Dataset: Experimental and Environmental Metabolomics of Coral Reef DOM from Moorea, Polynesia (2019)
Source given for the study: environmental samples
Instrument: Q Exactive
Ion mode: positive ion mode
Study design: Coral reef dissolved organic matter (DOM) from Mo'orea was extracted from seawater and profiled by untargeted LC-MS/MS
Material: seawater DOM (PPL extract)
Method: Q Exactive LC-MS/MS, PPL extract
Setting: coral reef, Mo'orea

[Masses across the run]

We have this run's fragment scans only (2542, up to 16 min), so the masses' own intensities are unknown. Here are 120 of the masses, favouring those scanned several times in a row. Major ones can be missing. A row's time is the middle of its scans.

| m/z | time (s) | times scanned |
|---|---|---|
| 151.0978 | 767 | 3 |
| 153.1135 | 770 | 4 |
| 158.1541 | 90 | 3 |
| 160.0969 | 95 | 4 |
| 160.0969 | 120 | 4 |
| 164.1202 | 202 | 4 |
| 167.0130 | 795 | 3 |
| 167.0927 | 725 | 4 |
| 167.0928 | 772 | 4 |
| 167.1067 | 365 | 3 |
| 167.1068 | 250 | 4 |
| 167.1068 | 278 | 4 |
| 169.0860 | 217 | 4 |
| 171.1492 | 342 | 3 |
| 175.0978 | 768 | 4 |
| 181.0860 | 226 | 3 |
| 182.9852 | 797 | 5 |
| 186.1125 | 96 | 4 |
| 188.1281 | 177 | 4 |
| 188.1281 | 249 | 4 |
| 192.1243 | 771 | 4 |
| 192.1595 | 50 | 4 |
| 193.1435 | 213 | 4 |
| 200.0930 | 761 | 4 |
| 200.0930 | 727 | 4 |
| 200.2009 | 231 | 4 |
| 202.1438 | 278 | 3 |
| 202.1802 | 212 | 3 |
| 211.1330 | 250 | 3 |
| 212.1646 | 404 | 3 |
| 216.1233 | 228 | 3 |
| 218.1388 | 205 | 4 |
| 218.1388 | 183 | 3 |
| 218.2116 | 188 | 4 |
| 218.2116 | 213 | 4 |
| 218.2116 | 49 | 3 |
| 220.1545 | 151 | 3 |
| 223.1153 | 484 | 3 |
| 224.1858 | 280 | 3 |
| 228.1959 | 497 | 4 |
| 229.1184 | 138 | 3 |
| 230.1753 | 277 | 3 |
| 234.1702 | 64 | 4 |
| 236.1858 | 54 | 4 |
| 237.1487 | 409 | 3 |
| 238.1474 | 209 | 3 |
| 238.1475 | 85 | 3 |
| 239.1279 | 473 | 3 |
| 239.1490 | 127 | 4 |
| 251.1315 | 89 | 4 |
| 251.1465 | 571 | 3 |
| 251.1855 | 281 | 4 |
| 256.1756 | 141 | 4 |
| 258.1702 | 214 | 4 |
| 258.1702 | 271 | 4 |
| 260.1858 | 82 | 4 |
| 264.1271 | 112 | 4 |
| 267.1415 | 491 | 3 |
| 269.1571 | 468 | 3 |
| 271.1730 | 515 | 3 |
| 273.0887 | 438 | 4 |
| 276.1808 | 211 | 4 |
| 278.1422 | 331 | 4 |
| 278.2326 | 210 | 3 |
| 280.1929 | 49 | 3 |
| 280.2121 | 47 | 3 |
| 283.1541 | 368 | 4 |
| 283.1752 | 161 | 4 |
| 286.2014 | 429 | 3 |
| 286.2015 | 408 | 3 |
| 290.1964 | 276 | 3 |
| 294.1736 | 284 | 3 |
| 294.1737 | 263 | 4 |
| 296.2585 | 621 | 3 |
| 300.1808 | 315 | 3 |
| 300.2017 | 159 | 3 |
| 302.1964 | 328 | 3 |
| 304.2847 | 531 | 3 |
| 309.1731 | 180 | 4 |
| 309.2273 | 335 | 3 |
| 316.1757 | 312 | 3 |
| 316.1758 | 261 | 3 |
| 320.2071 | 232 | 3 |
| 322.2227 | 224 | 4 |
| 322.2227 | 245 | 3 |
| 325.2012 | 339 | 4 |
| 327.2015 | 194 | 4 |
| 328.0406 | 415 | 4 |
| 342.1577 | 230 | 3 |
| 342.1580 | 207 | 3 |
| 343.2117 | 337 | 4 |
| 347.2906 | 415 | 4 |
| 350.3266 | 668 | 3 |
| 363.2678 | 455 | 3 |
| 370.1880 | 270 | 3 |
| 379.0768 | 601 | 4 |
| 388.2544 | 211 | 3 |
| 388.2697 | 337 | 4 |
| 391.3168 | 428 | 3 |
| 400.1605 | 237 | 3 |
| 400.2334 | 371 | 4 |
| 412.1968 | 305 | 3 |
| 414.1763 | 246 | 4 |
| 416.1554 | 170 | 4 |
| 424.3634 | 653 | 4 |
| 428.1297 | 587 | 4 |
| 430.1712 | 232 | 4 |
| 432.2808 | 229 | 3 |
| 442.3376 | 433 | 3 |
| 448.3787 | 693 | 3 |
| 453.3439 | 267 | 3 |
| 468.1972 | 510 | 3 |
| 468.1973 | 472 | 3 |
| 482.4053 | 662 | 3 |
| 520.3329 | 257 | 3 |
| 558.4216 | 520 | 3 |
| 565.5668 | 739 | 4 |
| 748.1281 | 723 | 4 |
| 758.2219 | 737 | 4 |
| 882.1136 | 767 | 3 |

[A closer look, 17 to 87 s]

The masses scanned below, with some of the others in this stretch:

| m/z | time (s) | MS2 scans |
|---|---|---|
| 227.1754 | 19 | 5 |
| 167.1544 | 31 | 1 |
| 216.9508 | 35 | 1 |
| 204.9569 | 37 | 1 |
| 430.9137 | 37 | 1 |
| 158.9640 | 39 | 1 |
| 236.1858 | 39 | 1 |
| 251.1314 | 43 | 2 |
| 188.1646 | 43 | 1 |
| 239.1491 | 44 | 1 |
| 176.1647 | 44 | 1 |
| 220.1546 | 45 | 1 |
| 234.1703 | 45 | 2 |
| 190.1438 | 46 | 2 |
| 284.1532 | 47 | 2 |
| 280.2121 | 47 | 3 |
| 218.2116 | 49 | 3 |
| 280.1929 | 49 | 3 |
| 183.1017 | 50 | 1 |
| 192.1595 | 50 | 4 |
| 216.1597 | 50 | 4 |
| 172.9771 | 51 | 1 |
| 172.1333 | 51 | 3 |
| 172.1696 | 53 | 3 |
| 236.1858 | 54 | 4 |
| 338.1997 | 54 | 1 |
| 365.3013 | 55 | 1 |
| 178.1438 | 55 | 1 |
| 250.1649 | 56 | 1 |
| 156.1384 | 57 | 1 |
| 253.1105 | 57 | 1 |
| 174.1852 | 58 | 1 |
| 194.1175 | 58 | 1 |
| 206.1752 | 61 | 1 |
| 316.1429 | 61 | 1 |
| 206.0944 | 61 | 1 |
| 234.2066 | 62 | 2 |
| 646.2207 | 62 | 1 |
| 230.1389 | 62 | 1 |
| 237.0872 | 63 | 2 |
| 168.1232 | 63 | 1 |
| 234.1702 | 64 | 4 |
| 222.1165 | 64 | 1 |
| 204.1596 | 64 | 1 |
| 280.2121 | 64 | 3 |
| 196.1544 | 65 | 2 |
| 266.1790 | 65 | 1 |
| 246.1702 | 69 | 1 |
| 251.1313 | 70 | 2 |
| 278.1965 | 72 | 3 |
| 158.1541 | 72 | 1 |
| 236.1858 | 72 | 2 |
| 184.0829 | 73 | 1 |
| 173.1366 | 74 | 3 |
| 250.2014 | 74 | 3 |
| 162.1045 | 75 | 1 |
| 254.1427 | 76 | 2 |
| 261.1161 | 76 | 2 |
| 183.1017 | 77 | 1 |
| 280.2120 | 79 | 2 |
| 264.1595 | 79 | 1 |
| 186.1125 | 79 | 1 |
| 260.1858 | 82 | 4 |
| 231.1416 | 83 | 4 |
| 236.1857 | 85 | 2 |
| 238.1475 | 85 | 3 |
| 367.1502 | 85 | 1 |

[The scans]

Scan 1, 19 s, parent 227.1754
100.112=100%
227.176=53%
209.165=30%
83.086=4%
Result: The ion is C12H23N2O2+. Estimated probability 1.00.
Peaks: 227.176: C12H23N2O2+ precursor | 209.165: C12H21N2O+ (loss of H2O) | 100.112: C6H14N+ | 83.086: C6H11+

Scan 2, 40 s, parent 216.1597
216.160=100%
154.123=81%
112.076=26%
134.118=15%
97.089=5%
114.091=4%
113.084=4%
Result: The ion is C11H22NO3+. Estimated probability 1.00.
Peaks: 216.160: C11H22NO3+ precursor | 154.123: C9H16NO+ (loss of C2H6O2) | 134.118: C6H16NO2+ (loss of C5H6O) | 114.091: C6H12NO+ | 112.076: C6H10NO+

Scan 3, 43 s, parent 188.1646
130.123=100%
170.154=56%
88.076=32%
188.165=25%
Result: C10H22NO2+; most likely C10H21NO2 as [M+H]+. No structure assigned. Estimated probability 0.95.
Peaks: 188.165: C10H22NO2+ precursor | 170.154: C10H20NO+ (loss of H2O) | 130.123: C7H16NO+ (loss of C3H6O) | 88.076: C4H10NO+

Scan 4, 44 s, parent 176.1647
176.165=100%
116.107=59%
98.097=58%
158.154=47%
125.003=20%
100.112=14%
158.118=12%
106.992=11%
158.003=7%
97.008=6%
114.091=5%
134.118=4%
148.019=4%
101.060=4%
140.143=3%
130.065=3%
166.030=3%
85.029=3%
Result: C9H22NO2+; most likely C9H21NO2 as [M+H]+. No structure assigned. Estimated probability 0.96.
Peaks: 176.165: C9H22NO2+ precursor | 158.154: C9H20NO+ (loss of H2O) | 140.143: C9H18N+ (loss of 2 H2O) | 134.118: C6H16NO2+ (loss of C3H6) | 116.107: C6H14NO+ (loss of C3H8O) | 114.091: C6H12NO+ | 100.112: C6H14N+ (loss of C3H8O2) | 98.097: C6H12N+

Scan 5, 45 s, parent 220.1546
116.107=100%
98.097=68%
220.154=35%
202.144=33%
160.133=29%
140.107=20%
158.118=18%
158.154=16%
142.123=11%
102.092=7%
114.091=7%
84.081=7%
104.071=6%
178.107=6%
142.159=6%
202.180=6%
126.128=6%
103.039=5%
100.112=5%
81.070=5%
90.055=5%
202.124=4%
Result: The ion is C10H22NO4+. Estimated probability 1.00.
Peaks: 220.154: C10H22NO4+ precursor | 202.144: C10H20NO3+ (loss of H2O) | 178.107: C7H16NO4+ (loss of C3H6) | 160.133: C8H18NO2+ (loss of C2H4O2) | 158.154: C9H20NO+ (loss of CH2O3) | 158.118: C8H16NO2+ (loss of C2H6O2) | 142.159: C9H20N+ (loss of CH2O4) | 142.123: C8H16NO+ (loss of C2H6O3) | 140.107: C8H14NO+ | 126.128: C8H16N+ (loss of C2H6O4) | 116.107: C6H14NO+ | 114.091: C6H12NO+ | 104.071: C4H10NO2+ | 103.039: C4H7O3+ | 102.092: C5H12NO+ | 100.112: C6H14N+ | 98.097: C6H12N+ | 90.055: C3H8NO2+ | 84.081: C5H10N+ | 81.070: C6H9+

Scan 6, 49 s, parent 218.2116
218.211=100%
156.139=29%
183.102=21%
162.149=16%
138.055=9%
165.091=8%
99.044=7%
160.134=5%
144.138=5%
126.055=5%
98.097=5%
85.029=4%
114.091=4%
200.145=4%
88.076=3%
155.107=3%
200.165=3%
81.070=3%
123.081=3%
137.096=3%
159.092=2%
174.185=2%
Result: The ion is C12H28NO2+. Estimated probability 0.96.
Peaks: 218.211: C12H28NO2+ precursor | 174.185: C10H24NO+ (loss of C2H4O) | 162.149: C8H20NO2+ (loss of C4H8) | 160.134: C8H18NO2+ (loss of C4H10) | 156.139: C9H18NO+ | 144.138: C8H18NO+ (loss of C4H10O) | 114.091: C6H12NO+ | 98.097: C6H12N+ | 88.076: C4H10NO+ | 81.070: C6H9+

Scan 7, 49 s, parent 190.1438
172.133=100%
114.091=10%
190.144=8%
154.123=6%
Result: C9H20NO3+; most likely C9H19NO3 as [M+H]+. No structure assigned. Estimated probability 0.99.
Peaks: 190.144: C9H20NO3+ precursor | 172.133: C9H18NO2+ (loss of H2O) | 154.123: C9H16NO+ (loss of 2 H2O) | 114.091: C6H12NO+ (loss of C3H8O2)

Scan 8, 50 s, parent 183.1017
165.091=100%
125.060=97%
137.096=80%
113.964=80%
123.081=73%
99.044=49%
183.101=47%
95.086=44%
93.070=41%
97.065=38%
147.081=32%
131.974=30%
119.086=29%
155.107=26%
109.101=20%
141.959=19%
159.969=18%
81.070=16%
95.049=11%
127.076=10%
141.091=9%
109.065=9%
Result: The ion is C10H15O3+. Estimated probability 1.00.
Peaks: 183.101: C10H15O3+ precursor | 165.091: C10H13O2+ (loss of H2O) | 155.107: C9H15O2+ (loss of CO) | 147.081: C10H11O+ (loss of 2 H2O) | 141.091: C8H13O2+ (loss of C2H2O) | 137.096: C9H13O+ (loss of CH2O2) | 127.076: C7H11O2+ (loss of C3H4O) | 125.060: C7H9O2+ (loss of C3H6O) | 123.081: C8H11O+ (loss of C2H4O2) | 119.086: C9H11+ (loss of CH2O2 + H2O) | 109.101: C8H13+ (loss of C2H2O3) | 109.065: C7H9O+ (loss of C3H6O2) | 99.044: C5H7O2+ (loss of C5H8O) | 97.065: C6H9O+ (loss of C4H6O2) | 95.086: C7H11+ (loss of C3H4O3) | 95.049: C6H7O+ (loss of C4H8O2) | 93.070: C7H9+ (loss of C3H6O3) | 81.070: C6H9+

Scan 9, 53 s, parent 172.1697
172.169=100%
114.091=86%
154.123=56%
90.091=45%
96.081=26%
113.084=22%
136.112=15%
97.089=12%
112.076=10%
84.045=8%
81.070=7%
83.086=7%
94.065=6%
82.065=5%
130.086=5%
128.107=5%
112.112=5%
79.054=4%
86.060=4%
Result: C10H22NO+; most likely C10H21NO as [M+H]+. No structure assigned. Estimated probability 0.90.
Peaks: 172.169: C10H22NO+ precursor | 128.107: C7H14NO+ (loss of C3H8) | 114.091: C6H12NO+ (loss of C4H10) | 112.112: C7H14N+ (loss of C3H8O) | 90.091: C4H12NO+ (loss of C6H10) | 86.060: C4H8NO+ (loss of C6H14) | 83.086: C6H11+ (loss of C4H11NO) | 82.065: C5H8N+ | 81.070: C6H9+ | 79.054: C6H7+

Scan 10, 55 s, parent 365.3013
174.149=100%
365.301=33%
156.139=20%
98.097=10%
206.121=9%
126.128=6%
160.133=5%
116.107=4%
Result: C18H41N2O5+; most likely C18H40N2O5 as [M+H]+. No structure assigned. Estimated probability 0.98.
Chance of each structure for C18H40N2O5 [M+H]+: CC(O)CN(CC(C)O)CC(C)OC(C)CN(CC(C)O)CC(C)O 0.42 | CC(O)CN(CC(C)O)C(C)COCC(C)N(CC(C)O)CC(C)O (in silico) 0.08 | other 0.50
Peaks: 365.301: C18H41N2O5+ precursor | 174.149: C9H20NO2+ | 160.133: C8H18NO2+ | 156.139: C9H18NO+ | 126.128: C8H16N+ | 116.107: C6H14NO+ | 98.097: C6H12N+

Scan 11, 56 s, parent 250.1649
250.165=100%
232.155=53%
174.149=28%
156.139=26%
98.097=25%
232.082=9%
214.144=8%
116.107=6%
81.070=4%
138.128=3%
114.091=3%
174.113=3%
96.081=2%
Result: C11H24NO5+; most likely C11H23NO5 as [M+H]+. No structure assigned. Estimated probability 0.88.
Peaks: 250.165: C11H24NO5+ precursor | 232.155: C11H22NO4+ (loss of H2O) | 214.144: C11H20NO3+ (loss of 2 H2O) | 174.149: C9H20NO2+ (loss of C2H4O3) | 174.113: C8H16NO3+ (loss of C3H8O2) | 156.139: C9H18NO+ (loss of C2H6O4) | 138.128: C9H16N+ | 116.107: C6H14NO+ | 114.091: C6H12NO+ | 98.097: C6H12N+ | 96.081: C6H10N+ | 81.070: C6H9+

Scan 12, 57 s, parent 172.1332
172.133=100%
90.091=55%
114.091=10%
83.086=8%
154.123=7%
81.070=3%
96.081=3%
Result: The ion is C9H18NO2+. Estimated probability 1.00.
Peaks: 172.133: C9H18NO2+ precursor | 154.123: C9H16NO+ (loss of H2O) | 114.091: C6H12NO+ (loss of C3H6O) | 96.081: C6H10N+ (loss of C3H8O2) | 90.091: C4H12NO+ (loss of C5H6O) | 83.086: C6H11+ (loss of C3H7NO2) | 81.070: C6H9+ (loss of C3H9NO2)

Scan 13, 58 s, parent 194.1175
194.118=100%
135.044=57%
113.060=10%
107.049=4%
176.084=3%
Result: The ion is C11H16NO2+. Estimated probability 1.00.
Peaks: 194.118: C11H16NO2+ precursor | 135.044: C8H7O2+ (loss of C3H9N) | 113.060: C6H9O2+ (loss of C5H7N) | 107.049: C7H7O+ (loss of C4H9NO)

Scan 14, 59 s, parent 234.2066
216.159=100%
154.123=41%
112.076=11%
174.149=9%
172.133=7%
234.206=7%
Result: The ion is C12H28NO3+. This scan alone may not settle the call. Some main peaks are unassigned, so the spectrum may be mixed.

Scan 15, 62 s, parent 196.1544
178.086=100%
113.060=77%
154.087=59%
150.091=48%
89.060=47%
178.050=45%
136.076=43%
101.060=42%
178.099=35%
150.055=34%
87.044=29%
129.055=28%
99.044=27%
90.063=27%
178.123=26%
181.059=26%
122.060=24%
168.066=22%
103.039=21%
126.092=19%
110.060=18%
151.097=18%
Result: Best ion formula, uncertain: C8H22NO4+. This scan alone may not settle the call.

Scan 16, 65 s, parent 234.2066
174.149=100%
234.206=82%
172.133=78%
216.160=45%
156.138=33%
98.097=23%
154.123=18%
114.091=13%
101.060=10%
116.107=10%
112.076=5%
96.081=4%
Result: C12H28NO3+; most likely C12H27NO3 as [M+H]+. No structure assigned. Estimated probability 0.75.
Peaks: 234.206: C12H28NO3+ precursor | 174.149: C9H20NO2+ (loss of C3H8O) | 172.133: C9H18NO2+ | 156.138: C9H18NO+ | 154.123: C9H16NO+ | 116.107: C6H14NO+ | 114.091: C6H12NO+ | 112.076: C6H10NO+ | 101.060: C5H9O2+ | 98.097: C6H12N+ | 96.081: C6H10N+

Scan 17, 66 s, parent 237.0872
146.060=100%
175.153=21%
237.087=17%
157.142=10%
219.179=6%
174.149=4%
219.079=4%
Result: The ion is C11H13N2O4+. This scan alone may not settle the call. Estimated probability 0.97.
Chance of each structure for C11H12N2O4 [M+H]+: 3-(3-hydroxy-2-oxo-2,3-dihydro-1H-indol-3-yl)-alanine, NC(CC1(O)C(=O)Nc2ccccc21)C(=O)O 0.31 | O=C(O)C(Cc1c[nH]c2ccc(O)cc12)NO 0.05 | Formylkynurenine, NC(CC(=O)c1ccccc1NC=O)C(=O)O 0.04 | other 0.60
Peaks: 237.087: C11H13N2O4+ precursor | 146.060: C9H8NO+ (loss of C2H5NO3)

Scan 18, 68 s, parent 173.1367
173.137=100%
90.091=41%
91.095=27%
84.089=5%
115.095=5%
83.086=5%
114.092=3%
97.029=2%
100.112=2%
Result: The ion is C9H18NO2+. What was isolated is the M+1 isotope of that ion. Estimated probability 0.98.

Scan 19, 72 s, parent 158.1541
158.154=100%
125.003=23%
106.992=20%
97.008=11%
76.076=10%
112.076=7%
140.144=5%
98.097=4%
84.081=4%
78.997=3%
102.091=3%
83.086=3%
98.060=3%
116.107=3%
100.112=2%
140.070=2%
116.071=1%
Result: C9H20NO+; most likely C9H19NO as [M+H]+. No structure assigned.

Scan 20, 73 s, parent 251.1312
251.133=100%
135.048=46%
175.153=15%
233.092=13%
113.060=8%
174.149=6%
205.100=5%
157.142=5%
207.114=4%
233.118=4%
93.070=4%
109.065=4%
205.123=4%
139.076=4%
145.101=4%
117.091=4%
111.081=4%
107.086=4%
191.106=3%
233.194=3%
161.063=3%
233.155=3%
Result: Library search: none. Formula: undetermined. Small ions: 145.101 C11H13+, 117.091 C6H13O2+, 107.086 C8H11+, 93.070 C7H9+.

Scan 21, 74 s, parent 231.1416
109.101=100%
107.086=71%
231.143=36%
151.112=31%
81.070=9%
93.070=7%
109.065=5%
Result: The ion is C12H23O2S+. This scan alone may not settle the call. Estimated probability 0.97.
Peaks: 231.143: C12H23O2S+ precursor | 151.112: C10H15O+ | 109.101: C8H13+ | 109.065: C7H9O+ | 107.086: C8H11+ | 93.070: C7H9+ | 81.070: C6H9+

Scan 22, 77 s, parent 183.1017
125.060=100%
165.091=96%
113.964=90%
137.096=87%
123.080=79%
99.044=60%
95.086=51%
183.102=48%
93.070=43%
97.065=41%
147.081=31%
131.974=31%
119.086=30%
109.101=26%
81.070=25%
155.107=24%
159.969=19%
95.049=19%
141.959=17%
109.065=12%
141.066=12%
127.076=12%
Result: C10H15O3+; most likely C10H14O3 as [M+H]+. No structure assigned. Estimated probability 0.83.
Peaks: 183.102: C10H15O3+ precursor | 165.091: C10H13O2+ (loss of H2O) | 155.107: C9H15O2+ (loss of CO) | 147.081: C10H11O+ (loss of 2 H2O) | 137.096: C9H13O+ (loss of CH2O2) | 127.076: C7H11O2+ (loss of C3H4O) | 125.060: C7H9O2+ (loss of C3H6O) | 123.080: C8H11O+ (loss of C2H4O2) | 119.086: C9H11+ (loss of CH2O2 + H2O) | 109.101: C8H13+ (loss of C2H2O3) | 109.065: C7H9O+ (loss of C3H6O2) | 99.044: C5H7O2+ (loss of C5H8O) | 97.065: C6H9O+ (loss of C4H6O2) | 95.086: C7H11+ (loss of C3H4O3) | 95.049: C6H7O+ (loss of C4H8O2) | 93.070: C7H9+ (loss of C3H6O3) | 81.070: C6H9+

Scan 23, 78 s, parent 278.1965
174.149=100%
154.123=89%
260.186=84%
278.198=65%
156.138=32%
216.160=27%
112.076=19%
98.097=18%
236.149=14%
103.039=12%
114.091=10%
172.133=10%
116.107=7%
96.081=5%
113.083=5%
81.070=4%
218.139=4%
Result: C13H28NO5+; most likely C13H27NO5 as [M+H]+. No structure assigned. This scan alone may not settle the call. Estimated probability 0.77.
Peaks: 278.198: C13H28NO5+ precursor | 260.186: C13H26NO4+ (loss of H2O) | 236.149: C10H22NO5+ (loss of C3H6) | 218.139: C10H20NO4+ (loss of C3H8O) | 216.160: C11H22NO3+ (loss of C2H6O2) | 174.149: C9H20NO2+ | 172.133: C9H18NO2+ | 156.138: C9H18NO+ | 116.107: C6H14NO+ | 114.091: C6H12NO+ | 112.076: C6H10NO+ | 103.039: C4H7O3+ | 98.097: C6H12N+ | 96.081: C6H10N+ | 81.070: C6H9+

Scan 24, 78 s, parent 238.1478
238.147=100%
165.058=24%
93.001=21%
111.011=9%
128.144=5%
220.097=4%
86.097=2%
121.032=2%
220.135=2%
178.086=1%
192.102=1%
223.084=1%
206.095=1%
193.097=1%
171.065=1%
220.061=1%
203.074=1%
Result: Reads as calcium adduct ion (CaC12H24NO+). Estimated probability 0.51.

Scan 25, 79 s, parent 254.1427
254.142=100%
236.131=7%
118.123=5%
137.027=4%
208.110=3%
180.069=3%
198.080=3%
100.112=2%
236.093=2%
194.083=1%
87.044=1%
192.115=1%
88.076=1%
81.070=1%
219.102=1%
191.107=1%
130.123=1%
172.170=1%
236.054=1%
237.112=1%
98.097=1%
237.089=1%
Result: C10H24NO4S+; most likely C10H23NO4S as [M+H]+. No structure assigned. Estimated probability 0.78.
Chance of each structure for C10H23NO4S [M+H]+: CCCCN(CCO)CCCCS(=O)(=O)O (in silico) 0.16 | other 0.84
Peaks: 254.142: C10H24NO4S+ precursor | 236.131: C10H22NO3S+ (loss of H2O) | 198.080: C6H16NO4S+ (loss of C4H8) | 180.069: C6H14NO3S+ (loss of C4H10O) | 172.170: C10H22NO+ (loss of H2O3S) | 137.027: C4H9O3S+ | 130.123: C7H16NO+ | 118.123: C6H16NO+ | 100.112: C6H14N+ | 98.097: C6H12N+ | 88.076: C4H10NO+ | 87.044: C4H7O2+ | 81.070: C6H9+

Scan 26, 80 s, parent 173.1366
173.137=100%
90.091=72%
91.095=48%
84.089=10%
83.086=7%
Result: The ion is C9H18NO2+. What was isolated is the M+1 isotope of that ion. Estimated probability 0.98.

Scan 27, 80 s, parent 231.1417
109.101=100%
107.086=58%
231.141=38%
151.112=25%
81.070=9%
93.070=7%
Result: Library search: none. Ranked ion formulas (unconfirmed): C12H23O2S+ 0.58. If C12H23O2S+: assigned product ions: 151.112 C10H15O+, 109.101 C8H13+, 107.086 C8H11+, 93.070 C7H9+, 81.070 C6H9+.

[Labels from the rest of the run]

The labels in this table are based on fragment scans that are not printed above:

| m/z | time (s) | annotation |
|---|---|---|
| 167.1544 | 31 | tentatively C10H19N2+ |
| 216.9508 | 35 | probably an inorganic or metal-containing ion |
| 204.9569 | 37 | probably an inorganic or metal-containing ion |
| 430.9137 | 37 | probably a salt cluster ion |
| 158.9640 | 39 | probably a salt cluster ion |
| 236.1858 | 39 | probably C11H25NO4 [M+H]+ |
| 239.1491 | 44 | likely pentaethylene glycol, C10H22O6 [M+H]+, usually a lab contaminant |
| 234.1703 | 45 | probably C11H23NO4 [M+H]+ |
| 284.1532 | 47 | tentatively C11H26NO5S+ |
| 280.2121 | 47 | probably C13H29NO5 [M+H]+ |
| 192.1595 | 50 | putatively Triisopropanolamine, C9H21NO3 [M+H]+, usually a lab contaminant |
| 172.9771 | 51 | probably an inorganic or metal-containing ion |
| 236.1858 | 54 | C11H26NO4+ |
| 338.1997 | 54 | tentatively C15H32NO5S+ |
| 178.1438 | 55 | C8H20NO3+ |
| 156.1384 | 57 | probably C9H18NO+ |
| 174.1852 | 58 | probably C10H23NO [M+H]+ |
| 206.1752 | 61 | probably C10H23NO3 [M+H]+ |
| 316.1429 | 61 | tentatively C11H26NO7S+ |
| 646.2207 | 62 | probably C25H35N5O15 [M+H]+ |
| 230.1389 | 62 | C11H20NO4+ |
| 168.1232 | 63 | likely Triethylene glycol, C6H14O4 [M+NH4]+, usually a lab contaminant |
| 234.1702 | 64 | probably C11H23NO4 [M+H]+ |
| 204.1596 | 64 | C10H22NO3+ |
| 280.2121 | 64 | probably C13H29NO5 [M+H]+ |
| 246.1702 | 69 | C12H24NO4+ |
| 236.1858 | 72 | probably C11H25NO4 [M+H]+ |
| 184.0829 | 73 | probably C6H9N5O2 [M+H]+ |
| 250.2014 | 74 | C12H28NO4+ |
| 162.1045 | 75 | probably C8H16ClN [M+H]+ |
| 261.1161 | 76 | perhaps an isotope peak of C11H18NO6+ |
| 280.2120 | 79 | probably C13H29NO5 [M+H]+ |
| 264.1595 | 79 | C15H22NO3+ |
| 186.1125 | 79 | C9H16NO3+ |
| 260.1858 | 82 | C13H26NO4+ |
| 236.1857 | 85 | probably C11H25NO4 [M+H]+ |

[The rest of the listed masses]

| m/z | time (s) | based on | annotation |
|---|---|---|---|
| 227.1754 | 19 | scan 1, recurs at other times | C12H23N2O2+ (perhaps background, or a peak's tail) |
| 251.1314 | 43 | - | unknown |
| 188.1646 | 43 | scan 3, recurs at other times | probably C10H21NO2 [M+H]+ (perhaps background, or a peak's tail) |
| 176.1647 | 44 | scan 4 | probably C9H21NO2 [M+H]+ |
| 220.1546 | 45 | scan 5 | C10H22NO4+ |
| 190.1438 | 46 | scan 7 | probably C9H19NO3 [M+H]+ |
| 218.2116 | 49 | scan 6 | C12H28NO2+ |
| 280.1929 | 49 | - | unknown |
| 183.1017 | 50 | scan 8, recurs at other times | C10H15O3+ (perhaps background, or a peak's tail) |
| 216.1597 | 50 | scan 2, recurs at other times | C11H22NO3+ (perhaps background, or a peak's tail) |
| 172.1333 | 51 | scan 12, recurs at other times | C9H18NO2+ (perhaps background, or a peak's tail) |
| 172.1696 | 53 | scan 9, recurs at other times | probably C10H21NO [M+H]+ (perhaps background, or a peak's tail) |
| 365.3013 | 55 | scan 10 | probably C18H40N2O5 [M+H]+ |
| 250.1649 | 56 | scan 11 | probably C11H23NO5 [M+H]+ |
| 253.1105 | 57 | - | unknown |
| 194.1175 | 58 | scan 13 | C11H16NO2+ |
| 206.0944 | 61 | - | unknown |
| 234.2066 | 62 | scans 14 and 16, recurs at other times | probably C12H27NO3 [M+H]+ (perhaps background, or a peak's tail) |
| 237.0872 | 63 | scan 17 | probably C11H13N2O4+ |
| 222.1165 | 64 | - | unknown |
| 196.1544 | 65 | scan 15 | tentatively C8H22NO4+ |
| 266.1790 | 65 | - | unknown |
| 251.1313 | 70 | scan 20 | unknown |
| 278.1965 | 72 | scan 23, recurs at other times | probably C13H27NO5 [M+H]+ (perhaps background, or a peak's tail) |
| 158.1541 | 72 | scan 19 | probably C9H19NO [M+H]+ |
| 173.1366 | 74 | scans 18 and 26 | perhaps an isotope peak of C9H18NO2+ |
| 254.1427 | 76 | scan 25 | probably C10H23NO4S [M+H]+ |
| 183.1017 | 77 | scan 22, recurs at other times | probably C10H14O3 [M+H]+ (perhaps background, or a peak's tail) |
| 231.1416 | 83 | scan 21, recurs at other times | probably C12H23O2S+ (perhaps background, or a peak's tail) |
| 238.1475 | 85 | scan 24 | probably a calcium adduct ion |
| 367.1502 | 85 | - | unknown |